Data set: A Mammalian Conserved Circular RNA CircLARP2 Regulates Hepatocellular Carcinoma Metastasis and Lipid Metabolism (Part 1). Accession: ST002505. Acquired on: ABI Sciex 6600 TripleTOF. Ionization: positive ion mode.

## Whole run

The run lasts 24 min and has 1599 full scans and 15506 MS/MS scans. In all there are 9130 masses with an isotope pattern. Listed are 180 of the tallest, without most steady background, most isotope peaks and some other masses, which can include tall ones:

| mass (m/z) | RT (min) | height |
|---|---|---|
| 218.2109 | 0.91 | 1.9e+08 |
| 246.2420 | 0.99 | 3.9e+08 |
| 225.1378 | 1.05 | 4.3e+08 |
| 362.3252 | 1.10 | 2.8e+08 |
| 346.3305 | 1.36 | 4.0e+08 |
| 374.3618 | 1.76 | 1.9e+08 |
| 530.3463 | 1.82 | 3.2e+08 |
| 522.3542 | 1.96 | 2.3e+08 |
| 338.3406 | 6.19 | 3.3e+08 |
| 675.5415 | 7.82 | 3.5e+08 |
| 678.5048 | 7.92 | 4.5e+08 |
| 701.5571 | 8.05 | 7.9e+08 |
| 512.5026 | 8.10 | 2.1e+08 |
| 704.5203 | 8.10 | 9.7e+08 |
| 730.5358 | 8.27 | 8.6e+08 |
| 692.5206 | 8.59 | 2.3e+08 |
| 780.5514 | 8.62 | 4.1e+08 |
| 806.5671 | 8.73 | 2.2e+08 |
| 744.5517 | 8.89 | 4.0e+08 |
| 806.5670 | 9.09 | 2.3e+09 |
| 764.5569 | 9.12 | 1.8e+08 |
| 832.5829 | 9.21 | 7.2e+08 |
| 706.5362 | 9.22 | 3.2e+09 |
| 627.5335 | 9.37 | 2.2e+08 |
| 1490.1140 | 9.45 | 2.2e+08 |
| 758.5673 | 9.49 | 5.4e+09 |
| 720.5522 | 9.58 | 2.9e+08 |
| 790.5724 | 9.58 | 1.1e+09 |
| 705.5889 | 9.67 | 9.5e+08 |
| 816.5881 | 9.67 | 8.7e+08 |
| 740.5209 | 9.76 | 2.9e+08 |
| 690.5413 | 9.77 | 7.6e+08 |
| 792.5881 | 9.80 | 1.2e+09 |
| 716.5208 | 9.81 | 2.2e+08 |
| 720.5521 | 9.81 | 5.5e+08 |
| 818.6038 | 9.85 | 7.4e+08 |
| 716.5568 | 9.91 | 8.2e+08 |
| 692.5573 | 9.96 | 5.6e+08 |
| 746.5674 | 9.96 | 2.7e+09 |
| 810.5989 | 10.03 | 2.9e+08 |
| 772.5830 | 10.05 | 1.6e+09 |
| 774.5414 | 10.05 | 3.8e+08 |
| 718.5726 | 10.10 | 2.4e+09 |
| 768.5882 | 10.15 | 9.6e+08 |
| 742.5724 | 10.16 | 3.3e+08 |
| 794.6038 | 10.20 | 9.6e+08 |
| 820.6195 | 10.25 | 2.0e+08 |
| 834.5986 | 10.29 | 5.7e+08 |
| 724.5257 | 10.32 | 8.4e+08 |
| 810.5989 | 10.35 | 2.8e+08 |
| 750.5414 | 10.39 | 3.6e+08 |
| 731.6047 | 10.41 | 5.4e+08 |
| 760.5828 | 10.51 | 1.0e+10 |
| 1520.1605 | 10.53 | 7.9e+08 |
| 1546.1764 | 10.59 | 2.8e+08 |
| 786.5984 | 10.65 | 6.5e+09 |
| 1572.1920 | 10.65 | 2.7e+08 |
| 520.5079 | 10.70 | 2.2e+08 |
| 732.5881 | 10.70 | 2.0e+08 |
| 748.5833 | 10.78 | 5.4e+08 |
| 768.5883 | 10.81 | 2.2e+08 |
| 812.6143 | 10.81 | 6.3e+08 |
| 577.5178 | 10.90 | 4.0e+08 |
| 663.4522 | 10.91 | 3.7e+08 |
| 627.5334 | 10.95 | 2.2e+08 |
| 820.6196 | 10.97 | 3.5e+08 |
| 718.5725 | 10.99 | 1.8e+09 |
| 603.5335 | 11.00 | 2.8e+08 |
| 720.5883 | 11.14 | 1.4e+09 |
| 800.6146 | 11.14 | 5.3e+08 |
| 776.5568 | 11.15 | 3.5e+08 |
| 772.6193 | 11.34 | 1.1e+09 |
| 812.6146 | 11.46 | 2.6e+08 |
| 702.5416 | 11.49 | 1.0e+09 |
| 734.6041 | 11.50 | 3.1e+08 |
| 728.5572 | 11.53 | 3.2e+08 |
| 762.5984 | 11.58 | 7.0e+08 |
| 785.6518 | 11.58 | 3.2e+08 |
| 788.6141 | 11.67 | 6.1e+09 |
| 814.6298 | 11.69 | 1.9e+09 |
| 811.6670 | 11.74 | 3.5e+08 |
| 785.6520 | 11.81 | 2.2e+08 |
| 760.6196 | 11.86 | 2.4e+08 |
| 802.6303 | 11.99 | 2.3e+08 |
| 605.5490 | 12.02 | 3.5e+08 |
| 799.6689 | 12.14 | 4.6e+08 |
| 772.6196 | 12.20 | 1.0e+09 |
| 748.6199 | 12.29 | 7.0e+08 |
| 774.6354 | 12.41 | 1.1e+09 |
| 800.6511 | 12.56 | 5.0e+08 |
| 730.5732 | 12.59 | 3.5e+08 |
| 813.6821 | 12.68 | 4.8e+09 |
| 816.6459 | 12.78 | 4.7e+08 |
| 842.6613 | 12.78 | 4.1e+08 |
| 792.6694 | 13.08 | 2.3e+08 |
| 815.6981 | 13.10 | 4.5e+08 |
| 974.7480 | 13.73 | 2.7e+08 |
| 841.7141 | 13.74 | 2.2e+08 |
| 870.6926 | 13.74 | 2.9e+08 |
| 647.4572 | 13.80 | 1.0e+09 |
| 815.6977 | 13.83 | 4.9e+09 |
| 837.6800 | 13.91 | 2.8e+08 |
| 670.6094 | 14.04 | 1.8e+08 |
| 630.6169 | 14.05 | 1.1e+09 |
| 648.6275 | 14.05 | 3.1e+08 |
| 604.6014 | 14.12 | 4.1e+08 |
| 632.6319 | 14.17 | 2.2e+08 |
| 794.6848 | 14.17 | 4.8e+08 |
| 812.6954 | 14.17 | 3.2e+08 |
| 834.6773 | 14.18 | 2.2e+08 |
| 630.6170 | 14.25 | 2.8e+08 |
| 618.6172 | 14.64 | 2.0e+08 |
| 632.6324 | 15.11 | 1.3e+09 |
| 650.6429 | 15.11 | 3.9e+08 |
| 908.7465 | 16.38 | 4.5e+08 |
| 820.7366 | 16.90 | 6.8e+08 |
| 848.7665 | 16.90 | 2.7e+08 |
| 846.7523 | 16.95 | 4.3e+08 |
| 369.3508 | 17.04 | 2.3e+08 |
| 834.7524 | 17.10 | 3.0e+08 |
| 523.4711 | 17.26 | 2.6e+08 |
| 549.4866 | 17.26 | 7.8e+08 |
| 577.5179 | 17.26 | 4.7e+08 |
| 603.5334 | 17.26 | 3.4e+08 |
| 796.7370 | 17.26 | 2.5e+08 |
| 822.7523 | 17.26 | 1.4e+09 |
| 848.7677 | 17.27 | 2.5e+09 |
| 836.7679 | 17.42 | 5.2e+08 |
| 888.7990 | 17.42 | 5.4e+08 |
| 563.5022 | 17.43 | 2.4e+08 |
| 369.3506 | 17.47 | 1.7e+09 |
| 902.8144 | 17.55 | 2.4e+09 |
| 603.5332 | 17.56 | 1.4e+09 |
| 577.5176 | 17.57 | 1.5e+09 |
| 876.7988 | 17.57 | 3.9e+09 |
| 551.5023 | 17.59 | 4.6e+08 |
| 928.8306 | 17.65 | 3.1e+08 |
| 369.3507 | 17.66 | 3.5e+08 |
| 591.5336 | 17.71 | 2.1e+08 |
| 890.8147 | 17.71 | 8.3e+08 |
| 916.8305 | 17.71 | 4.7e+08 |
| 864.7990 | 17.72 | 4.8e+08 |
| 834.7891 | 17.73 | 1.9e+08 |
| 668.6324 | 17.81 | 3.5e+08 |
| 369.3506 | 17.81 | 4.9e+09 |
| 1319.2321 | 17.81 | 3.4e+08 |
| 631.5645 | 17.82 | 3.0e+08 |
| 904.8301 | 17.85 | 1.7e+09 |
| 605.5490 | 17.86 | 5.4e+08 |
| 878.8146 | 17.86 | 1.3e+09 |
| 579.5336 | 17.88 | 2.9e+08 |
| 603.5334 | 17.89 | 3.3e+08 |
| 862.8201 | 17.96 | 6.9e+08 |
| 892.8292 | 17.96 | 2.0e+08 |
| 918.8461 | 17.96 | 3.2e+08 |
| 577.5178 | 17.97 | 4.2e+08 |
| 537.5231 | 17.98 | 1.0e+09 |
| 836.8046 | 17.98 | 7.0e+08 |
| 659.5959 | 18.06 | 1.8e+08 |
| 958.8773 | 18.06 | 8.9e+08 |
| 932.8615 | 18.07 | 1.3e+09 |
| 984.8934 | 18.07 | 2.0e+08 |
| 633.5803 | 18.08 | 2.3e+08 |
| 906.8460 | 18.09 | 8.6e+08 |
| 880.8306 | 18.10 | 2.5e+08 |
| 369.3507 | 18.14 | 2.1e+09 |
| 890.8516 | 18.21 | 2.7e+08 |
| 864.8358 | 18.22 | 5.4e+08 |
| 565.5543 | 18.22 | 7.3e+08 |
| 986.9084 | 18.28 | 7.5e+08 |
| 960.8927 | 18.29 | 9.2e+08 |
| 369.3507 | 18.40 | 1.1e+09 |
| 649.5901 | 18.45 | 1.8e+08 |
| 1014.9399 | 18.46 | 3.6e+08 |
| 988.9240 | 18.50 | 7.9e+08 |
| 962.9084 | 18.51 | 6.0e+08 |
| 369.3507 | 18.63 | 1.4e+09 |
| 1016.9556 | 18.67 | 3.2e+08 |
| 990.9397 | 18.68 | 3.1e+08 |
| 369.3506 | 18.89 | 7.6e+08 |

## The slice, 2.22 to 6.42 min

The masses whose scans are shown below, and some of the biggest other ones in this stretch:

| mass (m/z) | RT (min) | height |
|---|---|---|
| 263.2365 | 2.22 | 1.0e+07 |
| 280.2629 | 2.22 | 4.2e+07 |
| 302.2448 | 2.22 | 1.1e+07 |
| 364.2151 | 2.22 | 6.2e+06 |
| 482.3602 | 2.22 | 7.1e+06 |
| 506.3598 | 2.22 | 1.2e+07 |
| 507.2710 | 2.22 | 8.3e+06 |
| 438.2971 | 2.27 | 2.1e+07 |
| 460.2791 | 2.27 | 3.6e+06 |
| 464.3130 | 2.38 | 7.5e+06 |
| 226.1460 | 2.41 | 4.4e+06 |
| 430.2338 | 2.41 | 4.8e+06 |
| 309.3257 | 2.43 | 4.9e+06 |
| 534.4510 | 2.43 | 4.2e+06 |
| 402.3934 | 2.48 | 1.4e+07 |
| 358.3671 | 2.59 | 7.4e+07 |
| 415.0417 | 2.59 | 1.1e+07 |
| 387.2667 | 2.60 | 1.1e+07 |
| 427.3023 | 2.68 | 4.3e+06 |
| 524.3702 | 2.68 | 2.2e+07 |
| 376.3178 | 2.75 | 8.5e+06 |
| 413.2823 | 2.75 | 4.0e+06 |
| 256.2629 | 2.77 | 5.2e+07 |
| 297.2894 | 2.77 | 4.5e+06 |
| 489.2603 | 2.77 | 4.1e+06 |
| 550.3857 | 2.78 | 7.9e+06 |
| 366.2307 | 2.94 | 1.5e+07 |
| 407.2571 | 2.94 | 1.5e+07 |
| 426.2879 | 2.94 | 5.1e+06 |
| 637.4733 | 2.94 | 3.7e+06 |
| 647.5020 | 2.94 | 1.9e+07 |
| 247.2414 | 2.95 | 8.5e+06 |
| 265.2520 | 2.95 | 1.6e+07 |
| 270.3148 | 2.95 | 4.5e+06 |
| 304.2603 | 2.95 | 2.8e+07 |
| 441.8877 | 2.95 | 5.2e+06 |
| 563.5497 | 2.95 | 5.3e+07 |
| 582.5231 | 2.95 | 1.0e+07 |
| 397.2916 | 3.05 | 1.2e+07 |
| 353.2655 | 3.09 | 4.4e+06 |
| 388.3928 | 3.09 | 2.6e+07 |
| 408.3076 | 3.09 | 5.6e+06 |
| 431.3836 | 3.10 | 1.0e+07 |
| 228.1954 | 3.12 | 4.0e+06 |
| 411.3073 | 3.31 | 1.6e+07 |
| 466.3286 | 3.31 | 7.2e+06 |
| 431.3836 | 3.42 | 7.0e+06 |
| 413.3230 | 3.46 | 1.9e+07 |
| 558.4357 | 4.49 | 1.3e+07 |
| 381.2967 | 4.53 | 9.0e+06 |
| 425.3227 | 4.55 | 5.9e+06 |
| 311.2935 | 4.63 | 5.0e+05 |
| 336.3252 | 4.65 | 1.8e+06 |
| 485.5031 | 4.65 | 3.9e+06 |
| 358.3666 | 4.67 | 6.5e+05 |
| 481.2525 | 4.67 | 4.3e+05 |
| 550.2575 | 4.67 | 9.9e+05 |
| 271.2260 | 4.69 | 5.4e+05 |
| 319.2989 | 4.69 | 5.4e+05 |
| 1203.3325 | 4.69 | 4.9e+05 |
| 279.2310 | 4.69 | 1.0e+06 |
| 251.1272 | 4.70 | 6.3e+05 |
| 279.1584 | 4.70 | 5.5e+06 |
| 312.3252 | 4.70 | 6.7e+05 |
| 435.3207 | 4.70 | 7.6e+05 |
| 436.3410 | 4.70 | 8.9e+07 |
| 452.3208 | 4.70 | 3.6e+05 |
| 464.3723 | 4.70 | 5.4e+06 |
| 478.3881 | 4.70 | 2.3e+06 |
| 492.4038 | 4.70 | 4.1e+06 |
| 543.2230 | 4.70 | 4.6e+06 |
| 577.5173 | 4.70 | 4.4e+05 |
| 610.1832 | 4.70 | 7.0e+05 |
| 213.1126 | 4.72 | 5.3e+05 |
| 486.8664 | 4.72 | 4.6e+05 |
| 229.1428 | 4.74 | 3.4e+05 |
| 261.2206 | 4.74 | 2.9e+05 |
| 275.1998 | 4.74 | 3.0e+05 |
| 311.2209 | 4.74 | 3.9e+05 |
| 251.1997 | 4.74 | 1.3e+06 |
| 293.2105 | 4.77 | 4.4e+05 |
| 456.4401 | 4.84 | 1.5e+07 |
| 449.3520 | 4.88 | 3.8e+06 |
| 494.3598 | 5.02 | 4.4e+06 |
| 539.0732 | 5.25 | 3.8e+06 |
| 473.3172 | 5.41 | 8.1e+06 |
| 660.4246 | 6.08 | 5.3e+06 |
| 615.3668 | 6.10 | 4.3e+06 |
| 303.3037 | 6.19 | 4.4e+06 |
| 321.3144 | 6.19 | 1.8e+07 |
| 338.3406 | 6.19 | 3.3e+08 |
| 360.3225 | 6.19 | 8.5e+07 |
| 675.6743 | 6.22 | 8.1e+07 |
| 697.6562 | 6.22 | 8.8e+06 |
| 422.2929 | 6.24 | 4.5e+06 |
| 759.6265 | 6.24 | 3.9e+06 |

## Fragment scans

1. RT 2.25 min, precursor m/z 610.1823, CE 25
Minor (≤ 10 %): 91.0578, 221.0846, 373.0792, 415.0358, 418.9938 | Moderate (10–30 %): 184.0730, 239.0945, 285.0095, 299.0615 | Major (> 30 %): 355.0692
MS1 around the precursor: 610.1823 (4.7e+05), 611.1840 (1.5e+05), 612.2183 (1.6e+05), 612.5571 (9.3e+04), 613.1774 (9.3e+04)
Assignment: Reads as siloxane background ion. Estimated probability 0.95.

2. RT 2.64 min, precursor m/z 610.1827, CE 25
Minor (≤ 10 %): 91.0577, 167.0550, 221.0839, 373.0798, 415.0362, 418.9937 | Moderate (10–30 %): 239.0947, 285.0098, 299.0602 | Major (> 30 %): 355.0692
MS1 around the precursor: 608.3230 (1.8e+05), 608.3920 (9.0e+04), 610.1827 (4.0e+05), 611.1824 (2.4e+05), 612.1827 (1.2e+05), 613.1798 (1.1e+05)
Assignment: Reads as siloxane background ion. Estimated probability 0.95.

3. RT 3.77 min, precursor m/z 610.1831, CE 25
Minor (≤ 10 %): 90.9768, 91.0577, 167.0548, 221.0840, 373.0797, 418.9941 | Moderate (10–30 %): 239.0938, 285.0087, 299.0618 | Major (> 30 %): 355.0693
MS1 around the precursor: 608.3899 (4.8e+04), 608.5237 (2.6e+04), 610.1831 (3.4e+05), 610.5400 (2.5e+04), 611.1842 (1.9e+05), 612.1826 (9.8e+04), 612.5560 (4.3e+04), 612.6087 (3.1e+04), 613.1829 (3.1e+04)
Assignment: Reads as siloxane background ion. Estimated probability 0.95.

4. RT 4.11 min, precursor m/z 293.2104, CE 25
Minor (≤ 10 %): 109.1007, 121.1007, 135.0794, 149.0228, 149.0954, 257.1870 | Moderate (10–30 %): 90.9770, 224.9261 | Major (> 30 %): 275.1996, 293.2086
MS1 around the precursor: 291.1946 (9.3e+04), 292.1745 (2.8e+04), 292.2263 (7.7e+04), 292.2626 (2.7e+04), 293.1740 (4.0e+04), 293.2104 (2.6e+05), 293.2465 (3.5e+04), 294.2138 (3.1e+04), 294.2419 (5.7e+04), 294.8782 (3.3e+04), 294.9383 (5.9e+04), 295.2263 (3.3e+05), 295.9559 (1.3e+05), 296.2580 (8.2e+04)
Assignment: Mass differences fit H2O to 275.1996.

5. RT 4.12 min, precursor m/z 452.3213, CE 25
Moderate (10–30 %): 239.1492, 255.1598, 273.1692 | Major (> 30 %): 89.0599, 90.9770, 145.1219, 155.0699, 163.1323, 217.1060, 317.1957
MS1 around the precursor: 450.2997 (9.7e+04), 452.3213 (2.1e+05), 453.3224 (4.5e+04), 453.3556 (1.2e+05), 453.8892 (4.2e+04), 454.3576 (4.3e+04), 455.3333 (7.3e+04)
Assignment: [M+NH4]+ of C22H42O8; probably Bis[2-(2-butoxyethoxy)ethyl] hexandioate, CCCCOCCOCCOC(=O)CCCCC(=O)OCCOCCOCCCC or a near isomer. Estimated probability 0.88.
Possible structures for C22H42O8 [M+NH4]+ (probability):
- 0.34 Bis[2-(2-butoxyethoxy)ethyl] hexandioate, CCCCOCCOCCOC(=O)CCCCC(=O)OCCOCCOCCCC
- 0.04 bis[2-(2-butoxyethoxy)ethyl] 2-propylpropanedioate, CCCCOCCOCCOC(=O)C(CCC)C(=O)OCCOCCOCCCC
- 0.04 bis[2-[2-(2-methylpropoxy)ethoxy]ethyl] hexanedioate, CC(C)COCCOCCOC(=O)CCCCC(=O)OCCOCCOCC(C)C
- 0.03 bis[2-(2-butoxyethoxy)ethyl] 3-methylpentanedioate, CCCCOCCOCCOC(=O)CC(C)CC(=O)OCCOCCOCCCC
- 0.55 not listed

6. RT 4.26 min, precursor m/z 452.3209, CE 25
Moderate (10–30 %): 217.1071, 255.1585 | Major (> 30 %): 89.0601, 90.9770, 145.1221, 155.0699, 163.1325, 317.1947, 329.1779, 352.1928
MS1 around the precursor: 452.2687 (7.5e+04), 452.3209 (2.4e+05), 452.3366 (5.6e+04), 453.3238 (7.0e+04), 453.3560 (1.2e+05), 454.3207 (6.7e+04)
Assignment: [M+NH4]+ of C22H42O8; probably Bis[2-(2-butoxyethoxy)ethyl] hexandioate, CCCCOCCOCCOC(=O)CCCCC(=O)OCCOCCOCCCC or a near isomer. Estimated probability 0.85.
Possible structures for C22H42O8 [M+NH4]+ (probability):
- 0.33 Bis[2-(2-butoxyethoxy)ethyl] hexandioate, CCCCOCCOCCOC(=O)CCCCC(=O)OCCOCCOCCCC
- 0.04 bis[2-(2-butoxyethoxy)ethyl] 2-propylpropanedioate, CCCCOCCOCCOC(=O)C(CCC)C(=O)OCCOCCOCCCC
- 0.04 bis[2-[2-(2-methylpropoxy)ethoxy]ethyl] hexanedioate, CC(C)COCCOCCOC(=O)CCCCC(=O)OCCOCCOCC(C)C
- 0.03 bis[2-(2-butoxyethoxy)ethyl] 3-methylpentanedioate, CCCCOCCOCCOC(=O)CC(C)CC(=O)OCCOCCOCCCC
- 0.56 not listed

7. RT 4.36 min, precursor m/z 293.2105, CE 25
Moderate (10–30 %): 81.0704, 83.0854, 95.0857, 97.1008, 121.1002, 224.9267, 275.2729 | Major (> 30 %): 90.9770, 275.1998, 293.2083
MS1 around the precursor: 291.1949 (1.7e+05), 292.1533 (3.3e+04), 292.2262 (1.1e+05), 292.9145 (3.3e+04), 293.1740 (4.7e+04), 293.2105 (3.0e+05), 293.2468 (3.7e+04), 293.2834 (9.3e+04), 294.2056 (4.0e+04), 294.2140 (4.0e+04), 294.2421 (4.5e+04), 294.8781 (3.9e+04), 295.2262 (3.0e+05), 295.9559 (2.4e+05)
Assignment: Mass differences fit H2O to 275.1998. Fragments with one fitting formula: 97.1008 C7H13+, 95.0857 C7H11+, 83.0854 C6H11+, 81.0704 C6H9+.

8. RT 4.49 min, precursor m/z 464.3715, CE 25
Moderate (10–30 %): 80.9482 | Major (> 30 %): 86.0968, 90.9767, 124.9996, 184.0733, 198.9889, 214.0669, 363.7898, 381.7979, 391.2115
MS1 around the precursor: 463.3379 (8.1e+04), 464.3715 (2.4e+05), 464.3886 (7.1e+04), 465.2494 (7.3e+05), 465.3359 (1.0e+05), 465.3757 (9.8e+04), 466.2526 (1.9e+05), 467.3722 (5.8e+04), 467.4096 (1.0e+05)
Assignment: Fragments with one fitting formula: 86.0968 C5H12N+.

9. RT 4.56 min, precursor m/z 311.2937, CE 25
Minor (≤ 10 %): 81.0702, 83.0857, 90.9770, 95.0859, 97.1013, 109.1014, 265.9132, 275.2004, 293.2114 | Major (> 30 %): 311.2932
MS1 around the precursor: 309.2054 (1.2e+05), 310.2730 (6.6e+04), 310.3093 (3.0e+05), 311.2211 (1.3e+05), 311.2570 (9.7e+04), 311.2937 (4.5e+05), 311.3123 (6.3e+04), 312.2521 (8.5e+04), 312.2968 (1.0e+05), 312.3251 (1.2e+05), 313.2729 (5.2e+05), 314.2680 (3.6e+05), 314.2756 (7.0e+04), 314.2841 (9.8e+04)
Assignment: Composition C20H39O2+; not identified further. Estimated probability 0.99.
Possible structures for C20H40O3 [M+H-H2O]+ (probability):
- 0.11 Glycol stearate, CCCCCCCCCCCCCCCCCC(=O)OCCO
- 0.89 not listed

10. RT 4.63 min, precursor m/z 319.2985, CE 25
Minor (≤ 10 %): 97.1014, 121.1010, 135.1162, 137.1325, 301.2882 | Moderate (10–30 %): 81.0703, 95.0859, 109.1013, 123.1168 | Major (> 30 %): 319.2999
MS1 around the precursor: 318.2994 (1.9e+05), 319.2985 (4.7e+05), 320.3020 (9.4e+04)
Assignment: Composition C22H39O+; not identified further. Estimated probability 1.00. Class: Fatty Acyls.

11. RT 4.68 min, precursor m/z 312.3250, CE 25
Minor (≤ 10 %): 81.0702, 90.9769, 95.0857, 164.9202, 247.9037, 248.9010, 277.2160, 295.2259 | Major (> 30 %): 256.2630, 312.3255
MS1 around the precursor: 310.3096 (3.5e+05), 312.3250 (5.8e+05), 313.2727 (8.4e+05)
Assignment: Mass differences fit C4H8 to 256.2630. Likely formula C20H41NO ([M+H]+, ion C20H42NO+). Estimated probability 0.82.

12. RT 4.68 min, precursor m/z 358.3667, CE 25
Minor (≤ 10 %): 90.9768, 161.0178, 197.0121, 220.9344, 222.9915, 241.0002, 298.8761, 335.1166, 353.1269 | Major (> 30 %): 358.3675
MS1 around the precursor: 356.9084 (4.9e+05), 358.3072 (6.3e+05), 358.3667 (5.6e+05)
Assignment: No annotation. The spectrum may be mixed.

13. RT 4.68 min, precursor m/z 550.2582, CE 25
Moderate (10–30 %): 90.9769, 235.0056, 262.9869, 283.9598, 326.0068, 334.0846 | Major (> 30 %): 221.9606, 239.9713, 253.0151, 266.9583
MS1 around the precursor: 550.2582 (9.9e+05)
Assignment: No annotation.

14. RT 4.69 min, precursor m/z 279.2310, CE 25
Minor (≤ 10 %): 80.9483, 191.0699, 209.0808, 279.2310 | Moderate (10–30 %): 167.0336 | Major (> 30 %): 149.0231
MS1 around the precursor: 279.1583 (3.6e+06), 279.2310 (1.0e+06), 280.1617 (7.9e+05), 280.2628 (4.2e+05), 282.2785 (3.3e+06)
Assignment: Composition C18H31O2+; not identified further. A better scan would help confirm this. Much of the strong signal is not assigned to this ion. The spectrum may be mixed.

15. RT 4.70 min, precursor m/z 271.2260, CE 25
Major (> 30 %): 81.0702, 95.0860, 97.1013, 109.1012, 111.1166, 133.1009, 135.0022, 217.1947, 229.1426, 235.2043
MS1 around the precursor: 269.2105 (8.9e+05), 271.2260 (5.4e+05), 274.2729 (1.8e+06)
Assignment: Mass differences fit 3 H2O to 217.1947. Likely formula C16H30O3 ([M+H]+, ion C16H31O3+). Estimated probability 0.75.

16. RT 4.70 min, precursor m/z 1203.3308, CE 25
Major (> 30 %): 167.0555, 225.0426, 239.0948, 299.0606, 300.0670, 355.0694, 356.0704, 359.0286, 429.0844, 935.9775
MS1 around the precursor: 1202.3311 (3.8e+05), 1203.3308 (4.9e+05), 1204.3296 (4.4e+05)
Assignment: Reads as siloxane background ion. Estimated probability 0.95.

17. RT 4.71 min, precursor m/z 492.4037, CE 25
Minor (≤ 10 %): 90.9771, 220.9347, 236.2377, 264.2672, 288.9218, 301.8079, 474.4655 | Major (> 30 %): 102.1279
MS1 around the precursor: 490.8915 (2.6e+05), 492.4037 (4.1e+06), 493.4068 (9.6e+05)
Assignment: Ion formula probably C30H54NO4+. Estimated probability 0.82.

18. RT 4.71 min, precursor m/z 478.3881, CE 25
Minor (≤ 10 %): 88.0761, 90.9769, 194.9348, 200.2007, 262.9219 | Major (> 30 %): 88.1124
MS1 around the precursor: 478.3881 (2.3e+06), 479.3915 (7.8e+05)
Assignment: Ion formula probably C29H52NO4+. Estimated probability 0.88.

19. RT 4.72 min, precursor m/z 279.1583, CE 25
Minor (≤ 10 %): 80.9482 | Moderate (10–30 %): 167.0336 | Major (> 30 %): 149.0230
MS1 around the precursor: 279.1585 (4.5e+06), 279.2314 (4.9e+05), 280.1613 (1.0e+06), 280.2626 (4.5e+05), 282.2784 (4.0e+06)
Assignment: Likely formula C16H22O4 ([M+H]+, ion C16H23O4+). Estimated probability 0.71. Class: Benzene and substituted derivatives.
Possible structures for C16H22O4 [M+H]+ (probability):
- 0.34 Diisobutyl phthalate, CC(C)COC(=O)c1ccccc1C(=O)OCC(C)C
- 0.05 Octyl hydrogen phthalate, CCCCCCCCOC(=O)c1ccccc1C(=O)O
- 0.05 Dibutyl phthalate, CCCCOC(=O)c1ccccc1C(=O)OCCCC
- 0.56 not listed

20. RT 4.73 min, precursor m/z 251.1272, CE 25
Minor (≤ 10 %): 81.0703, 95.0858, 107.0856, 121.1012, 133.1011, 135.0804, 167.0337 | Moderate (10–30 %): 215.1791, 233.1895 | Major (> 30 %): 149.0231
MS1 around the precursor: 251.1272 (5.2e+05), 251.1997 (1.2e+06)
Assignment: Likely formula C14H18O4 ([M+H]+, ion C14H19O4+). Estimated probability 0.99. Class: Benzene and substituted derivatives.
Possible structures for C14H18O4 [M+H]+ (probability):
- 0.10 Diisopropyl phthalate, CC(C)OC(=O)c1ccccc1C(=O)OC(C)C
- 0.05 Dipropyl phthalate, CCCOC(=O)c1ccccc1C(=O)OCCC
- 0.03 Monohexyl Phthalate, CCCCCCOC(=O)c1ccccc1C(=O)O
- 0.82 not listed

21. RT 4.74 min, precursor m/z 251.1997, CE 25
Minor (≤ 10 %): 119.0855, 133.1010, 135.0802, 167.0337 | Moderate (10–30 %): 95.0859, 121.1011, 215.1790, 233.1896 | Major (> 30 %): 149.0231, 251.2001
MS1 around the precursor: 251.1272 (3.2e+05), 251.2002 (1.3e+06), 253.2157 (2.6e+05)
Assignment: Mass differences fit H2O to 233.1896, 2 H2O to 215.1790. Composition C16H27O2+; not identified further.

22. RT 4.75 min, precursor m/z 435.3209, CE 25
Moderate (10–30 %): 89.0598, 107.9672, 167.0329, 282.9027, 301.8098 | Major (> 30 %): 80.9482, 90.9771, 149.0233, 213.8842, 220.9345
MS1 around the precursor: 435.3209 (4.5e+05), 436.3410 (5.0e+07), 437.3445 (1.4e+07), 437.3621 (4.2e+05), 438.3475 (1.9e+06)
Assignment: Fragments with one fitting formula: 89.0598 C4H9O2+. Possible markers: 89.0598 (polyethylene glycol unit).

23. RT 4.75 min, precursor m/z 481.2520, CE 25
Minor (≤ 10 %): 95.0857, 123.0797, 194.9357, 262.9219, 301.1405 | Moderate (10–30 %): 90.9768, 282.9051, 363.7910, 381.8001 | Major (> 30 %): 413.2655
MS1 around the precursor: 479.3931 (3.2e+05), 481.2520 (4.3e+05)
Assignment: Fragments with one fitting formula: 95.0857 C7H11+. Formula candidates: C20H43NaO9P+ 0.44.

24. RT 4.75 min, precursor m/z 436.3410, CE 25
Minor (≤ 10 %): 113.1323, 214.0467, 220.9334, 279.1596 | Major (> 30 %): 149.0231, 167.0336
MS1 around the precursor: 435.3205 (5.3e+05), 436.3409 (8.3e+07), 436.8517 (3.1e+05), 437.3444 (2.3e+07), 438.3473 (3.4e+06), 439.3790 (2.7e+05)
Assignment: Likely formula C26H42O4 ([M+NH4]+, ion C26H46NO4+). Estimated probability 0.83. Class: Benzene and substituted derivatives.
Possible structures for C26H42O4 [M+NH4]+ (probability):
- 0.10 Dinonyl phthalate, CCCCCCCCCOC(=O)c1ccccc1C(=O)OCCCCCCCCC
- 0.03 dinonan-2-yl benzene-1,3-dicarboxylate, CCCCCCCC(C)OC(=O)c1cccc(C(=O)OC(C)CCCCCCC)c1
- 0.03 Di(2,6-dimethyl-4-heptyl) phthalate, CC(C)CC(CC(C)C)OC(=O)c1ccccc1C(=O)OC(CC(C)C)CC(C)C
- 0.84 not listed

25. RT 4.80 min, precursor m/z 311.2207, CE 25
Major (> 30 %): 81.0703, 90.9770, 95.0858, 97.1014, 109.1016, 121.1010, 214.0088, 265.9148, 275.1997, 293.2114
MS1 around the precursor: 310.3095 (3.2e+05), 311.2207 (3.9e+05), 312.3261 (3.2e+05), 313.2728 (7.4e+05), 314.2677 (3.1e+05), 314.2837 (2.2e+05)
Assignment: Mass differences fit H2O to 293.2114, 2 H2O to 275.1997. Ion formula probably C18H31O4+. Estimated probability 0.68.

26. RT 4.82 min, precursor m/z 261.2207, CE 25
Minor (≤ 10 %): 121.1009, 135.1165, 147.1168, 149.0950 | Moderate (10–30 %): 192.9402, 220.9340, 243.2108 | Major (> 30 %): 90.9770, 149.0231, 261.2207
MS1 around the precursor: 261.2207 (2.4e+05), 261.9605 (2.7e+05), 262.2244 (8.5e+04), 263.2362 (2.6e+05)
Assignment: Mass differences fit H2O to 243.2108. Ion formula probably C18H29O+. This spectrum alone may not be enough to confirm it. Much of the strong signal is not assigned to this ion.

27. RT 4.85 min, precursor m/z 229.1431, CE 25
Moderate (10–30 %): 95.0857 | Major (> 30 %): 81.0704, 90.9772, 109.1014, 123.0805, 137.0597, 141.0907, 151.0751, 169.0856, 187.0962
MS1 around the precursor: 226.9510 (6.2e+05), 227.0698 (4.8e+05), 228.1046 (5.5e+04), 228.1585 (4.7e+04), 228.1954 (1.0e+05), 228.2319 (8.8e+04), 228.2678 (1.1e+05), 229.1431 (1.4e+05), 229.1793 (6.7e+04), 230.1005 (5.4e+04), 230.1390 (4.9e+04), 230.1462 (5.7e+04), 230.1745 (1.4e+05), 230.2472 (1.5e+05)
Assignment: Mass differences fit C3H6 to 187.0962. Fragments with one fitting formula: 141.0907 C8H13O2+, 123.0805 C8H11O+, 109.1014 C8H13+, 95.0857 C7H11+, 81.0704 C6H9+.

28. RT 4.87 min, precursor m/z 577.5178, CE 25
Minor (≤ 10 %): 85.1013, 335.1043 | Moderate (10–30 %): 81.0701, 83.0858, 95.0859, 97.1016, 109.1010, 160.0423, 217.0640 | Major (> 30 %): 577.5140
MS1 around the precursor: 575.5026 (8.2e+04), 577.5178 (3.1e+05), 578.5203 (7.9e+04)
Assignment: Fragments with one fitting formula: 109.1010 C8H13+, 97.1016 C7H13+, 95.0859 C7H11+, 83.0858 C6H11+, 81.0701 C6H9+.

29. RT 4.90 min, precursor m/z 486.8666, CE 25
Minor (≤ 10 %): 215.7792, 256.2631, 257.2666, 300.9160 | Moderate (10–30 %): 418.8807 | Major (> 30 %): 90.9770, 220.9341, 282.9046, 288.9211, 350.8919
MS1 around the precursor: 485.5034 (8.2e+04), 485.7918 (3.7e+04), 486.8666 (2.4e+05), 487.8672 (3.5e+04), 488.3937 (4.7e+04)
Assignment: Reads as inorganic or metal-containing ion. Estimated probability 0.80.

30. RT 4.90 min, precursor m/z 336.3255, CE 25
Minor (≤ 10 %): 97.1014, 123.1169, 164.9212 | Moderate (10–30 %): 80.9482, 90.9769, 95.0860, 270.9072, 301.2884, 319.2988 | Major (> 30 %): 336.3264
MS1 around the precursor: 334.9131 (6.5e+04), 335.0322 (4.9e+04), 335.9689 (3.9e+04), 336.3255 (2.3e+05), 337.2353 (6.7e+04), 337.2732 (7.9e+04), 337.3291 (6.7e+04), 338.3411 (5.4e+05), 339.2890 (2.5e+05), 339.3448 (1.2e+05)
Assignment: Mass differences fit NH3 to 319.2988, H2O + NH3 to 301.2884. A weak lead: FA 22:2 amide, C22H41NO, [M+H]+. A better scan would help confirm this. Estimated probability 0.69.

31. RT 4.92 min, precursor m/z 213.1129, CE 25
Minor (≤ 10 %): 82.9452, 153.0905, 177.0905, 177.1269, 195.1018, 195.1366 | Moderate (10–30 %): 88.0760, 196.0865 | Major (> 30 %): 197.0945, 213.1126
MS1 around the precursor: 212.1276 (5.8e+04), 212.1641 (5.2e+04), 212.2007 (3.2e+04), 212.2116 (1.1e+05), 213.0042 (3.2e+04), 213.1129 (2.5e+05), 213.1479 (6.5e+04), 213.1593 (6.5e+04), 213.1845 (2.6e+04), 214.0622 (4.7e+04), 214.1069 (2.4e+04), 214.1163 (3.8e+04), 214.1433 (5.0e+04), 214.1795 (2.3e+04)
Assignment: Mass differences fit NH3 to 196.0865. Likely formula C12H12N4 ([M+H]+, ion C12H13N4+). Estimated probability 0.85.
Possible structures for C12H12N4 [M+H]+ (probability):
- 0.13 carbazole-3,6,9-triamine, Nc1ccc2c(c1)c1cc(N)ccc1n2N
- 0.10 carbazole-2,7,9-triamine, Nc1ccc2c3ccc(N)cc3n(N)c2c1
- 0.05 5,10-dihydrophenazine-2,8-diamine, Nc1ccc2c(c1)Nc1cc(N)ccc1N2
- 0.05 biphenylene-2,3,6,7-tetramine, Nc1cc2c(cc1N)-c1cc(N)c(N)cc1-2
- 0.67 not listed

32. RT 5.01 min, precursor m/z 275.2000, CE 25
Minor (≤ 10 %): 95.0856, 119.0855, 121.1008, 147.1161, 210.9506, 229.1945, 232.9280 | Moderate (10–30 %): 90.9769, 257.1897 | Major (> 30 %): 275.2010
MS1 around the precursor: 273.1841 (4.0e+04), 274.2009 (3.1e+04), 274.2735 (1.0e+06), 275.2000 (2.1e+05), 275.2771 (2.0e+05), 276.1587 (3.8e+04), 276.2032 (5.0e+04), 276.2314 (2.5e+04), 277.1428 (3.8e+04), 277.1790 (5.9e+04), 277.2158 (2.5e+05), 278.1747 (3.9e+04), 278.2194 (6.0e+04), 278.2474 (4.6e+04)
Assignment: Mass differences fit H2O to 257.1897, CH2O2 to 229.1945. Composition C18H27O2+; not identified further.

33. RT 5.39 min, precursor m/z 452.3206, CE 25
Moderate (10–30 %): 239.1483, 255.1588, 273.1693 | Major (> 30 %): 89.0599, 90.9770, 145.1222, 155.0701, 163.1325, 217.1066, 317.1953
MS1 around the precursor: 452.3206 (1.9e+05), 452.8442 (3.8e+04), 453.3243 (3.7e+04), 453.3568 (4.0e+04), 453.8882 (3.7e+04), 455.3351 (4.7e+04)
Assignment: [M+NH4]+ of C22H42O8; probably Bis[2-(2-butoxyethoxy)ethyl] hexandioate, CCCCOCCOCCOC(=O)CCCCC(=O)OCCOCCOCCCC or a near isomer. Estimated probability 0.88.
Possible structures for C22H42O8 [M+NH4]+ (probability):
- 0.34 Bis[2-(2-butoxyethoxy)ethyl] hexandioate, CCCCOCCOCCOC(=O)CCCCC(=O)OCCOCCOCCCC
- 0.04 bis[2-(2-butoxyethoxy)ethyl] 2-propylpropanedioate, CCCCOCCOCCOC(=O)C(CCC)C(=O)OCCOCCOCCCC
- 0.04 bis[2-[2-(2-methylpropoxy)ethoxy]ethyl] hexanedioate, CC(C)COCCOCCOC(=O)CCCCC(=O)OCCOCCOCC(C)C
- 0.03 bis[2-(2-butoxyethoxy)ethyl] 3-methylpentanedioate, CCCCOCCOCCOC(=O)CC(C)CC(=O)OCCOCCOCCCC
- 0.55 not listed

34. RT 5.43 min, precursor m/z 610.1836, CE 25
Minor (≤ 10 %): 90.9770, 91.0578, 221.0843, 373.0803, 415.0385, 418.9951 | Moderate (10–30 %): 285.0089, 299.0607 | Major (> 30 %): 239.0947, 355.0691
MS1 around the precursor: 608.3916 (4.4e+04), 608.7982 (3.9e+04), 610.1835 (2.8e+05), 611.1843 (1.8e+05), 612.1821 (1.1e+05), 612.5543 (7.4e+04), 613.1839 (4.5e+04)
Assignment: Reads as siloxane background ion. Estimated probability 0.95.

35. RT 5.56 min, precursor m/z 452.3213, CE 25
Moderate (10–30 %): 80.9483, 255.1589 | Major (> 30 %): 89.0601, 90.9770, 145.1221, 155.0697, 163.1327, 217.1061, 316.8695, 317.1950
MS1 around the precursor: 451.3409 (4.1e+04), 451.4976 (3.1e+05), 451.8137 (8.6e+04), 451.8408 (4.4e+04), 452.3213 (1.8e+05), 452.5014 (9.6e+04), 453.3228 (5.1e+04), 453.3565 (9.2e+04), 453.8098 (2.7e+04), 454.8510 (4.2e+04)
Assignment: [M+NH4]+ of C22H42O8; probably Bis[2-(2-butoxyethoxy)ethyl] hexandioate, CCCCOCCOCCOC(=O)CCCCC(=O)OCCOCCOCCCC or a near isomer. Estimated probability 0.88.
Possible structures for C22H42O8 [M+NH4]+ (probability):
- 0.34 Bis[2-(2-butoxyethoxy)ethyl] hexandioate, CCCCOCCOCCOC(=O)CCCCC(=O)OCCOCCOCCCC
- 0.04 bis[2-(2-butoxyethoxy)ethyl] 2-propylpropanedioate, CCCCOCCOCCOC(=O)C(CCC)C(=O)OCCOCCOCCCC
- 0.04 bis[2-[2-(2-methylpropoxy)ethoxy]ethyl] hexanedioate, CC(C)COCCOCCOC(=O)CCCCC(=O)OCCOCCOCC(C)C
- 0.03 bis[2-(2-butoxyethoxy)ethyl] 3-methylpentanedioate, CCCCOCCOCCOC(=O)CC(C)CC(=O)OCCOCCOCCCC
- 0.55 not listed

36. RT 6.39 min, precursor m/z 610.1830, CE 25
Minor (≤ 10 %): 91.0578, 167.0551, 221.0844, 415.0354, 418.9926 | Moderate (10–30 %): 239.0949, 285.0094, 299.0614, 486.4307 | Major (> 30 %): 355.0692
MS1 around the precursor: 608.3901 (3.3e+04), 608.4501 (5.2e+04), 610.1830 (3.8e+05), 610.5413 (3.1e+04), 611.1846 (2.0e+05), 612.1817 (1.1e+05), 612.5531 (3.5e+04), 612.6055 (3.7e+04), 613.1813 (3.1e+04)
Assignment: Reads as siloxane background ion. Estimated probability 0.95.

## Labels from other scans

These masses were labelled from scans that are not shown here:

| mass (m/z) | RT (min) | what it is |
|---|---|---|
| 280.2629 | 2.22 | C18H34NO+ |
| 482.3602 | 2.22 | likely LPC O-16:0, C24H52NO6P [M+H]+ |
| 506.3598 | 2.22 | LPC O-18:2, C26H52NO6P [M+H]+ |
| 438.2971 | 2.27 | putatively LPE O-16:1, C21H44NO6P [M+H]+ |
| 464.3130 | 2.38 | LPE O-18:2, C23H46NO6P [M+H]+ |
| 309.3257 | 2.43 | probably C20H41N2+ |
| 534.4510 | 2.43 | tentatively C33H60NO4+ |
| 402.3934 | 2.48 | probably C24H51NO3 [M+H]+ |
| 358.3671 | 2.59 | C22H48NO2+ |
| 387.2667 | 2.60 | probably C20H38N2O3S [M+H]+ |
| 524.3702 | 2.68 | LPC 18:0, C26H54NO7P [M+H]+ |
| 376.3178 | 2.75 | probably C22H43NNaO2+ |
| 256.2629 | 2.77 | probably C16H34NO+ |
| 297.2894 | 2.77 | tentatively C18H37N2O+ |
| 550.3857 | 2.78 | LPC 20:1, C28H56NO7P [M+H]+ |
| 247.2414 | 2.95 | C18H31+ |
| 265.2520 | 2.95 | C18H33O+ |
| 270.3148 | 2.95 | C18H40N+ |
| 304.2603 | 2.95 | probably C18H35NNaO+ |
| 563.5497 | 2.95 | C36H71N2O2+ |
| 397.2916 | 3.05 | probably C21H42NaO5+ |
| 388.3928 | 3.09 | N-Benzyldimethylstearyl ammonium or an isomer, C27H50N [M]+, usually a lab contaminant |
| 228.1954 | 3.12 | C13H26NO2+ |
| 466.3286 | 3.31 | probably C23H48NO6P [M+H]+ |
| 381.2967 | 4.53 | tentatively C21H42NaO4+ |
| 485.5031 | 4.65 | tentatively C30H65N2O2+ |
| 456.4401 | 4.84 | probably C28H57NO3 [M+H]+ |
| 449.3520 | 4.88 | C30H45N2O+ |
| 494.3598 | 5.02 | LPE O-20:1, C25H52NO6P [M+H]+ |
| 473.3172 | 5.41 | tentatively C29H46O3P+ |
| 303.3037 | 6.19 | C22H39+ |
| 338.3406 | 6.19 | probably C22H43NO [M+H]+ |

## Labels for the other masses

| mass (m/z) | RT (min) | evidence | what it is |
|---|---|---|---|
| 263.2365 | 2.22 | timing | probably [M+H-NH3]+ of the molecule that gives 280.2629 (C18H33NO) |
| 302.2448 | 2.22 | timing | probably [M+Na]+ of the molecule that gives 280.2629 (C18H33NO) |
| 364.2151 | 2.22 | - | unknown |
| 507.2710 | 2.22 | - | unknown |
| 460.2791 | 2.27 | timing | probably [M+Na]+ of the molecule that gives 438.2971 (putatively LPE O-16:1) |
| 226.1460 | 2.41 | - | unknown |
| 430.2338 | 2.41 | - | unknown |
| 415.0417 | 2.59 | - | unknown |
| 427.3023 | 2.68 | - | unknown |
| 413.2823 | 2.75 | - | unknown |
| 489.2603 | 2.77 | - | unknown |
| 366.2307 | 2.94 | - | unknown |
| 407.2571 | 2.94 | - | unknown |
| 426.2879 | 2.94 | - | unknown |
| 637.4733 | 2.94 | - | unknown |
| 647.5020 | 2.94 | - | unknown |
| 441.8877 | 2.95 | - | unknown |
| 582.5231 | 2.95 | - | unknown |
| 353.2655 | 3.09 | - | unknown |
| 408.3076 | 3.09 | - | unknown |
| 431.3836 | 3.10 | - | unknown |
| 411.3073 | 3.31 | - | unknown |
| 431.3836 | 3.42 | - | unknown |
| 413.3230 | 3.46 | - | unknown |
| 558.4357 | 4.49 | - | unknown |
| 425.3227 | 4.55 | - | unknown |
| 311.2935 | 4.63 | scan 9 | C20H39O2+ |
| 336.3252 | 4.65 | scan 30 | tentatively FA 22:2 amide, C22H41NO [M+H]+, usually a lab contaminant |
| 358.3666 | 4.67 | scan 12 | unknown |
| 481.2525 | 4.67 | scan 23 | unknown |
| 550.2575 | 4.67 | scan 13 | unknown |
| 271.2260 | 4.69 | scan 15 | probably C16H30O3 [M+H]+ |
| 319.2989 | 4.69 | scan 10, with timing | probably [M+H-NH3]+ of the molecule that gives 336.3252 (tentatively FA 22:2 amide), usually a lab contaminant |
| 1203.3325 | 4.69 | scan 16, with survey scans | probably an isotope peak of 1202.3317 |
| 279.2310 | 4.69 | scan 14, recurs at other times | probably C18H31O2+ (the spectrum may be mixed) (perhaps background, or a peak's tail) |
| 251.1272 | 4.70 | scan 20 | probably C14H18O4 [M+H]+ |
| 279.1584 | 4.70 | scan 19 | probably C16H22O4 [M+H]+ |
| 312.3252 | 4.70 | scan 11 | probably C20H41NO [M+H]+ |
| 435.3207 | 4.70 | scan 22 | unknown |
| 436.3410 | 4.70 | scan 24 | probably C26H42O4 [M+NH4]+ |
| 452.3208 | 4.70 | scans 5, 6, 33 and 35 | likely Bis[2-(2-butoxyethoxy)ethyl] hexandioate or an isomer, C22H42O8 [M+NH4]+, usually a lab contaminant |
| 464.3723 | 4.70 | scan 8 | unknown |
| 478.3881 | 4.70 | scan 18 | tentatively C29H52NO4+ |
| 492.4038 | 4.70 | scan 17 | tentatively C30H54NO4+ |
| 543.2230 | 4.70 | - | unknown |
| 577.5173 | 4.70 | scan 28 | unknown |
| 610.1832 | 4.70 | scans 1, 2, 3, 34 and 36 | probably a siloxane background ion |
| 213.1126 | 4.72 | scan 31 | probably C12H12N4 [M+H]+ |
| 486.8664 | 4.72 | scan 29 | probably an inorganic or metal-containing ion |
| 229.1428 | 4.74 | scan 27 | unknown |
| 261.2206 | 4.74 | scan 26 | tentatively C18H29O+ (the spectrum may be mixed) |
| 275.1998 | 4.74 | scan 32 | probably C18H27O2+ |
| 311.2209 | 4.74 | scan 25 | tentatively C18H31O4+ |
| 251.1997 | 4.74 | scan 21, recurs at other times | probably C16H27O2+ (perhaps background, or a peak's tail) |
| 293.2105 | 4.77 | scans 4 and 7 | unknown |
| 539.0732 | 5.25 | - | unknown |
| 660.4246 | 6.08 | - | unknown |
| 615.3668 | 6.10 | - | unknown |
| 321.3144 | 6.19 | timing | probably [M+H-NH3]+ of the molecule that gives 338.3406 (C22H43NO) |
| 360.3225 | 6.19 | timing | probably [M+Na]+ of the molecule that gives 338.3406 (C22H43NO) |
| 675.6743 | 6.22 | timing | probably [2M+H]+ of the molecule that gives 338.3406 (C22H43NO) |
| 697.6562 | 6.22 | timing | probably [2M+Na]+ of the molecule that gives 338.3406 (C22H43NO) |
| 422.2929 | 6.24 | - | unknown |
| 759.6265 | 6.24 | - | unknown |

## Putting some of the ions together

- At 2.22 min, 3 masses probably come from one molecule, C18H33NO: 280.2629 [M+H]+, 302.2448 [M+Na]+ and 263.2365 [M+H-NH3]+.
- At 2.27 min, 2 masses probably come from one molecule, putatively LPE O-16:1 (C21H44NO6P): 438.2971 [M+H]+ and 460.2791 [M+Na]+.
- At 4.65 min, 2 masses probably come from one molecule, tentatively FA 22:2 amide (C22H41NO), usually a lab contaminant: 336.3252 [M+H]+ and 319.2989 [M+H-NH3]+.
- At 6.19 min, 5 masses probably come from one molecule, C22H43NO: 338.3406 [M+H]+, 360.3225 [M+Na]+, 675.6743 [2M+H]+, 697.6562 [2M+Na]+ and 321.3144 [M+H-NH3]+.